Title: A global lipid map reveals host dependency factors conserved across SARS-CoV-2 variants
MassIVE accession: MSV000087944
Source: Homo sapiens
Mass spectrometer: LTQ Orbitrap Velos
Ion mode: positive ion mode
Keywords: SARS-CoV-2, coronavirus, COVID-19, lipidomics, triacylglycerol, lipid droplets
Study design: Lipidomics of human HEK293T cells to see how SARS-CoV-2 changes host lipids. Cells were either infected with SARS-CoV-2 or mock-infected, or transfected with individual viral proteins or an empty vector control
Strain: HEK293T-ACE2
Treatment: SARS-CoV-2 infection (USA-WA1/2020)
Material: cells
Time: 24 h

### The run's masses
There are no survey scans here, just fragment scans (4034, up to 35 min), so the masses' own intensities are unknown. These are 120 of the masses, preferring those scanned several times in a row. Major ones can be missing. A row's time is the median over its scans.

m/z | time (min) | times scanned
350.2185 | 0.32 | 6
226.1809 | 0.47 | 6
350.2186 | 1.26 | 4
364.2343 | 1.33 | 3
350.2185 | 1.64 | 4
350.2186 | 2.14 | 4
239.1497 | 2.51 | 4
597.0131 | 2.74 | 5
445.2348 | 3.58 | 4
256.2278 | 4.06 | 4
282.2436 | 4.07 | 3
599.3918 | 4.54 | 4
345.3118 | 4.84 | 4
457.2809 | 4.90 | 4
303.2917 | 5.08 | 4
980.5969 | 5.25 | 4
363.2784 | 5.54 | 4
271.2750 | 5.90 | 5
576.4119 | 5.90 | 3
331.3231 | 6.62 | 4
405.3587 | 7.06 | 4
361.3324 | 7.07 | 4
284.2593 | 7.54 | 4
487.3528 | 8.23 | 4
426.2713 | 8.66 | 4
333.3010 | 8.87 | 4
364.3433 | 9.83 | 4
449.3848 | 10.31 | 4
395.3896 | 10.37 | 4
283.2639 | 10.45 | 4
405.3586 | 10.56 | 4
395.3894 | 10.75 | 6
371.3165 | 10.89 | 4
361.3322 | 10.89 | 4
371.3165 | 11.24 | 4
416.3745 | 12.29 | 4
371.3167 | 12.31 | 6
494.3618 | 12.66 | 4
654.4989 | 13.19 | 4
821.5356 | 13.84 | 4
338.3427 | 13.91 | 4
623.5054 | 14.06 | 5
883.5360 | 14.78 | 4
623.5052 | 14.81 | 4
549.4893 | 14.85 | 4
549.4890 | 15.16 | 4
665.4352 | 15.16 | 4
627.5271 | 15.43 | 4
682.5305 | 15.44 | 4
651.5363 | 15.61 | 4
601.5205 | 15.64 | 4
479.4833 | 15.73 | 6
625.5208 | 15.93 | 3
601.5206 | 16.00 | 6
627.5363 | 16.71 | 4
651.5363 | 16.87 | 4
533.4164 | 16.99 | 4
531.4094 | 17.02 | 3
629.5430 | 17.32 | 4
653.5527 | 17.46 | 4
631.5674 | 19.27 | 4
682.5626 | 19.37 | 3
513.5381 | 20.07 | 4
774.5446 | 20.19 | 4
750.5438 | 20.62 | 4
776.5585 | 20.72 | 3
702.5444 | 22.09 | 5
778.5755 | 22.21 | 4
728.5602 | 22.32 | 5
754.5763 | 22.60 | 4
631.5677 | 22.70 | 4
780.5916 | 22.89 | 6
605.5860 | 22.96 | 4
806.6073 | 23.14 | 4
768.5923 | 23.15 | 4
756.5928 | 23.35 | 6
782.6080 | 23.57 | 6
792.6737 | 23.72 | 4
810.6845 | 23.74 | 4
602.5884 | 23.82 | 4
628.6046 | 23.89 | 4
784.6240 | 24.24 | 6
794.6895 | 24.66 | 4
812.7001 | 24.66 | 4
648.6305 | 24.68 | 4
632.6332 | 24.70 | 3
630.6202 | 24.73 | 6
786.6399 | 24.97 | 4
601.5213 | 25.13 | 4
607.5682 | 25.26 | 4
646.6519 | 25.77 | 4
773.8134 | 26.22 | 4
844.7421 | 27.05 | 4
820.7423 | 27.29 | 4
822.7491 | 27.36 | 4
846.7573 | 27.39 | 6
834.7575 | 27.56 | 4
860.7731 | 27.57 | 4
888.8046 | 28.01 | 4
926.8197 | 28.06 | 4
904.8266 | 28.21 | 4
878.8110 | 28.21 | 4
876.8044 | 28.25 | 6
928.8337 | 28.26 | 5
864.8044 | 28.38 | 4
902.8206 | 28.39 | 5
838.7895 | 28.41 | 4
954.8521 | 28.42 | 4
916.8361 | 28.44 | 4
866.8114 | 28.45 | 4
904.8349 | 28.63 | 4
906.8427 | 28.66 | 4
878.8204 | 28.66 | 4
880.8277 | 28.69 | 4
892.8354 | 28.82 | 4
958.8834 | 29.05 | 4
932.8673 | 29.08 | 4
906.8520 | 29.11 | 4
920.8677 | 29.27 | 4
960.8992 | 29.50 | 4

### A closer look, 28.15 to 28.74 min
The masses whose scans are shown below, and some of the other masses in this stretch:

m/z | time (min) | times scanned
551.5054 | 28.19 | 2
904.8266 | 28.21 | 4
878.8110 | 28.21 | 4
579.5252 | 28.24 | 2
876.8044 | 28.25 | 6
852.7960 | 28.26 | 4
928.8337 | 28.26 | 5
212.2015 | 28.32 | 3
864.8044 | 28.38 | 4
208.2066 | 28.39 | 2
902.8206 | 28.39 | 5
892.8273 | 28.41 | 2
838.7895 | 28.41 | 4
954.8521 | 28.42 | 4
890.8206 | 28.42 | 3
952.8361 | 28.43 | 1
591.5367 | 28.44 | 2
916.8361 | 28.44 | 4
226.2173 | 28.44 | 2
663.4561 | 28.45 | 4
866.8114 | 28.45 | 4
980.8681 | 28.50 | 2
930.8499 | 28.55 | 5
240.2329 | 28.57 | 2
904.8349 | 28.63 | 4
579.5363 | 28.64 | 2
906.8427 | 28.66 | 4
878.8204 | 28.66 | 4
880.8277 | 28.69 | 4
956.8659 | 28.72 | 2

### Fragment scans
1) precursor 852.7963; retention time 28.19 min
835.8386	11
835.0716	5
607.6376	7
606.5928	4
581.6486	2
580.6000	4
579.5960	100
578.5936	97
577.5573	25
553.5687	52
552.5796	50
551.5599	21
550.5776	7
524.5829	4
Ion formula probably C53H104NO6+. The selected precursor is its M+2 isotope peak.

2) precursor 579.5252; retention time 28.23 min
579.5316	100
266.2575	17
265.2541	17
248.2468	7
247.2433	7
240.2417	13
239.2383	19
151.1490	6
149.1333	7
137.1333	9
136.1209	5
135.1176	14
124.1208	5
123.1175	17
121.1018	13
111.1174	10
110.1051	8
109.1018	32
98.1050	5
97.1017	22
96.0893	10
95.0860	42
Small ions: 151.1490 C11H19+, 149.1333 C11H17+, 137.1333 C10H17+, 135.1176 C10H15+, 123.1175 C9H15+, 121.1018 C9H13+, 111.1174 C8H15+, 109.1018 C8H13+, 97.1017 C7H13+, 95.0860 C7H11+. Tentative formulas, best first: C39H67N2O+ 0.13. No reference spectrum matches.

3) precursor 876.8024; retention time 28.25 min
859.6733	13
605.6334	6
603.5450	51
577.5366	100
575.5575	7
Ion formula probably C55H106NO6+. A better scan would help confirm this.

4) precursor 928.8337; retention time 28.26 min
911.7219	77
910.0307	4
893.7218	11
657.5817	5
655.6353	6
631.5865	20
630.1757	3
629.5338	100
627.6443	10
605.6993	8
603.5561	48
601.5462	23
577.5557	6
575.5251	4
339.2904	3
Ion formula probably C59H110NO6+.

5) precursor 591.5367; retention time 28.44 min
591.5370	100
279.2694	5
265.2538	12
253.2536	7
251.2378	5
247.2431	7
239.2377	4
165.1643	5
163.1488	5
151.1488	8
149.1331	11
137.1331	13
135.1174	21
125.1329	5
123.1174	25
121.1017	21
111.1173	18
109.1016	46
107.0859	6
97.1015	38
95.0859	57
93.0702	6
Ion C38H71O4+, likely [M+H-H2O]+ of C38H72O5; structure open. Confidence 0.95. Likely class: Glycerolipids.
Annotated peaks:
  591.5370 precursor
  279.2694 C19H35O+
  265.2538 C18H33O+
  253.2536 C17H33O+
  251.2378 C17H31O+
  247.2431 C18H31+
  239.2377 C16H31O+
  165.1643 C12H21+
  163.1488 C12H19+
  151.1488 C11H19+
  149.1331 C11H17+
  137.1331 C10H17+
  135.1174 C10H15+
  125.1329 C9H17+
  123.1174 C9H15+
  121.1017 C9H13+
  111.1173 C8H15+
  109.1016 C8H13+
  107.0859 C8H11+
  97.1015 C7H13+
  95.0859 C7H11+
  93.0702 C7H9+

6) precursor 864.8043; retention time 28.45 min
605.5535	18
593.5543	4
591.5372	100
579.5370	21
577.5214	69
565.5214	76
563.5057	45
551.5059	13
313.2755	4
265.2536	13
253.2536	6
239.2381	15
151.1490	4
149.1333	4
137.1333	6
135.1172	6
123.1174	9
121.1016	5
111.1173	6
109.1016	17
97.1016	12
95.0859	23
[M+NH4]+ of TG 51:1, C54H102O6 (rule-based lipid annotation).
Annotated peaks:
  605.5535 C39H73O4+
  591.5372 C38H71O4+
  579.5370 C37H71O4+
  577.5214 C37H69O4+
  565.5214 C36H69O4+
  563.5057 C36H67O4+
  551.5059 C35H67O4+
  265.2536 C18H33O+
  253.2536 C17H33O+
  239.2381 C16H31O+
  151.1490 C11H19+
  137.1333 C10H17+
  135.1172 C10H15+
  123.1174 C9H15+
  121.1016 C9H13+
  111.1173 C8H15+
  109.1016 C8H13+
  97.1016 C7H13+
  95.0859 C7H11+

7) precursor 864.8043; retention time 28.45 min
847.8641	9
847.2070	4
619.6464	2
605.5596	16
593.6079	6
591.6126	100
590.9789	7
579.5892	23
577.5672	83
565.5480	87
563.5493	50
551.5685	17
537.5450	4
Composition C54H106NO6+; not identified further. A better scan would help confirm this.

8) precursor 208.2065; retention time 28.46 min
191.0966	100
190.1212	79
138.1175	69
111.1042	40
Ion formula probably C14H26N+. Some main peaks are unassigned, so the spectrum may be mixed.

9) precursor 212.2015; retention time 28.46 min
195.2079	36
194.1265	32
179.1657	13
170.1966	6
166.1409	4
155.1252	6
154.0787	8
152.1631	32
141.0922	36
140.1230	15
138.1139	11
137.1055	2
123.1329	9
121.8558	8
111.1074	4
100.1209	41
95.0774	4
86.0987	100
Ion formula probably C13H26NO+. Some main peaks are unassigned, so the spectrum may be mixed.

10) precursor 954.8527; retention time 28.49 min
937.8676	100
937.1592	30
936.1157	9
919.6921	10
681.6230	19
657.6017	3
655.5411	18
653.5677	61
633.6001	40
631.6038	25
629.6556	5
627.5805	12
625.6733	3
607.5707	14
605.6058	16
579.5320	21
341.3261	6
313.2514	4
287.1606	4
Ion formula probably C61H112NO6+.

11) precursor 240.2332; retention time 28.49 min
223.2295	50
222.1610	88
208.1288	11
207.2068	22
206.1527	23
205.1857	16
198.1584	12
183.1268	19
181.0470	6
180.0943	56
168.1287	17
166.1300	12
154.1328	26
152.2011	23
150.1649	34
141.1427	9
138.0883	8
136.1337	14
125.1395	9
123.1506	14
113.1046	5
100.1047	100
Ion formula probably C15H30NO+. A better scan would help confirm this. Some main peaks are unassigned, so the spectrum may be mixed.

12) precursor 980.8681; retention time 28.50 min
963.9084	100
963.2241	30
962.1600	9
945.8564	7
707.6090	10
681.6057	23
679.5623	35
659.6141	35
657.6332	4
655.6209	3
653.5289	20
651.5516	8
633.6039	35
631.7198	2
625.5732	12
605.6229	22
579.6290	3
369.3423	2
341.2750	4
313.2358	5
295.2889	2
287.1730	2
Ion formula probably C63H114NO6+.

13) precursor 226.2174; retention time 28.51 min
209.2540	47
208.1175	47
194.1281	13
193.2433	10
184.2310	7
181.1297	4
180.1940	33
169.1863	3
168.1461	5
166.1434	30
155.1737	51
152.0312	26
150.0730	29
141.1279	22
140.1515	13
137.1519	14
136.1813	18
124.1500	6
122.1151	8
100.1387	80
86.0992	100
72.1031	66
Ion formula probably C14H28NO+. A better scan would help confirm this. Some main peaks are unassigned, so the spectrum may be mixed.

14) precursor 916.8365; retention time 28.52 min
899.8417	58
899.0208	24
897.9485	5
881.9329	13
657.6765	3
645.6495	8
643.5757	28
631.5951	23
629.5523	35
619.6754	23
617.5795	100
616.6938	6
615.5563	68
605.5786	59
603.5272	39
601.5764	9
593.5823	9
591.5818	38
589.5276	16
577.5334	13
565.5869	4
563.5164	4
Composition C58H110NO6+; not identified further. Confidence 0.96. Likely class: Glycerolipids.
Annotated peaks:
  631.5951 C41H77NO3+•
  629.5523 C41H73O4+
  619.6754 C43H87O+
  615.5563 C37H75O6+
  603.5272 C38H69NO4+•
  601.5764 C37H77O5+

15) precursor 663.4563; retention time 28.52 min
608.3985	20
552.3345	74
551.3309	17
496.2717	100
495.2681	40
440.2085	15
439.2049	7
[M+H]+ of C42H63O4P, probably Tris(2,4-di-tert-butylphenyl)phosphate, CC(C)(C)c1ccc(OP(=O)(Oc2ccc(C(C)(C)C)cc2C(C)(C)C)Oc2ccc(C(C)(C)C)cc2C(C)(C)C)c(C(C)(C)C)c1.

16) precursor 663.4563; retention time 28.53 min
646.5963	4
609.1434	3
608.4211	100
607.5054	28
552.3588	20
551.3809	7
Composition C42H64O4P+; not identified further. A better scan would help confirm this.

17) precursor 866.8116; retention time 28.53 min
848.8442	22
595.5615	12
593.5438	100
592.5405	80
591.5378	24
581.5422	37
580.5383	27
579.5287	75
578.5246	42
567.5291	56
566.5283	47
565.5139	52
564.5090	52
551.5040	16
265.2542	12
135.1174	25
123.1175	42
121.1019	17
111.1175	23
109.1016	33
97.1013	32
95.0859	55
Ion formula probably C54H106NO6+. The selected precursor is its M+2 isotope peak.

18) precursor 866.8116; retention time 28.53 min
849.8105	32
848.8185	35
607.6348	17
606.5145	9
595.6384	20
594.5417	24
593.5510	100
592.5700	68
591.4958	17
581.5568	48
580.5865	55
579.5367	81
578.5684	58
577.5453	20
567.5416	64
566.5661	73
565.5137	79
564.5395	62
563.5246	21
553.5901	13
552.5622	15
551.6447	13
Ion formula probably C54H106NO6+. The selected precursor is its M+2 isotope peak.

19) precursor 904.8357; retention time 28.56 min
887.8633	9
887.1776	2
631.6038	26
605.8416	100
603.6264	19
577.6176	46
Ion formula probably C57H110NO6+. A better scan would help confirm this. Some main peaks are unassigned, so the spectrum may be mixed.

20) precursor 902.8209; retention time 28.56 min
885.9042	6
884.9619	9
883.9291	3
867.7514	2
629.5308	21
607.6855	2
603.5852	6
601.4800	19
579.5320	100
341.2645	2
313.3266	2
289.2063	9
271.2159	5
Ion formula probably C57H108NO6+.

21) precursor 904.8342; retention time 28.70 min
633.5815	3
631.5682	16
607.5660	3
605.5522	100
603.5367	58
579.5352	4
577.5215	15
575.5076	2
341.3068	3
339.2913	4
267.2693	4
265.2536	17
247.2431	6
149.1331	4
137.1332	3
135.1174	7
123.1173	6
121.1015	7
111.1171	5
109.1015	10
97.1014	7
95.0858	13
triacylglycerol; TG 54:2; C57H106O6; [M+NH4]+.
Annotated peaks:
  631.5682 C41H75O4+
  605.5522 C39H73O4+
  603.5367 C39H71O4+
  577.5215 C37H69O4+
  267.2693 C18H35O+
  265.2536 C18H33O+
  247.2431 C18H31+
  149.1331 C11H17+
  135.1174 C10H15+
  123.1173 C9H15+
  121.1015 C9H13+
  111.1171 C8H15+
  109.1015 C8H13+
  97.1014 C7H13+
  95.0858 C7H11+

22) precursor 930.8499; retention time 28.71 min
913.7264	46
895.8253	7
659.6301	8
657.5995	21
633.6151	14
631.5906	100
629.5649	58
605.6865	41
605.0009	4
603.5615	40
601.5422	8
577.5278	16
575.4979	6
Composition C59H112NO6+; not identified further. Confidence 1.00. Likely class: Glycerolipids.
Annotated peaks:
  631.5906 C38H79O6+
  603.5615 C39H73NO3+•
  601.5422 C36H73O6+

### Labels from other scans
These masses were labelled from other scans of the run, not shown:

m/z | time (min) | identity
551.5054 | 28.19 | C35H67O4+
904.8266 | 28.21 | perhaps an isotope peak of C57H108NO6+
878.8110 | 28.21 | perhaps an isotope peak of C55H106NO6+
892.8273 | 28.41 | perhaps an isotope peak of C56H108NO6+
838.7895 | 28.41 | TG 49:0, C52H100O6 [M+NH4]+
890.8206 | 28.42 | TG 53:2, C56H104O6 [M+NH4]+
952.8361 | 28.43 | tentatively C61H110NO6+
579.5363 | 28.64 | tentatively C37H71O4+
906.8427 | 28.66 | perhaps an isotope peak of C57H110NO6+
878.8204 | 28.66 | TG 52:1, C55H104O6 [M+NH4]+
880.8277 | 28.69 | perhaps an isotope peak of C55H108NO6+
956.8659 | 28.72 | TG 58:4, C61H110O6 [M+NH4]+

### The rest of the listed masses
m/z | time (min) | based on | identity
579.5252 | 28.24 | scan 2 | unknown
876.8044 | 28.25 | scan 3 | tentatively C55H106NO6+
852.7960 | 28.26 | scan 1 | perhaps an isotope peak of C53H104NO6+
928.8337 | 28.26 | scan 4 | tentatively C59H110NO6+
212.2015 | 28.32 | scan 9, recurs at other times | tentatively C13H26NO+ (the spectrum may be mixed) (perhaps background, or a peak's tail)
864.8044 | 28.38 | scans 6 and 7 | TG 51:1, C54H102O6 [M+NH4]+
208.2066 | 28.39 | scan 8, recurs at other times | tentatively C14H26N+ (the spectrum may be mixed) (perhaps background, or a peak's tail)
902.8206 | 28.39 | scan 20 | tentatively C57H108NO6+
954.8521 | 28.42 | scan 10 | tentatively C61H112NO6+
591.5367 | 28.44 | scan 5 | probably C38H72O5 [M+H-H2O]+
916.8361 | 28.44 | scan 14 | C58H110NO6+
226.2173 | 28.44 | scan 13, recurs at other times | tentatively C14H28NO+ (the spectrum may be mixed) (perhaps background, or a peak's tail)
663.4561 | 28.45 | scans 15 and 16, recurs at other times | likely Tris(2,4-di-tert-butylphenyl)phosphate, C42H63O4P [M+H]+, usually a lab contaminant (perhaps background, or a peak's tail)
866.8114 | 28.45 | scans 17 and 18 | perhaps an isotope peak of C54H106NO6+
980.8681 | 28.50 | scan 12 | tentatively C63H114NO6+
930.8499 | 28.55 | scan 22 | C59H112NO6+
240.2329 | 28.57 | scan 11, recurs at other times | tentatively C15H30NO+ (the spectrum may be mixed) (perhaps background, or a peak's tail)
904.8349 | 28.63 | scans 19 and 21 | TG 54:2, C57H106O6 [M+NH4]+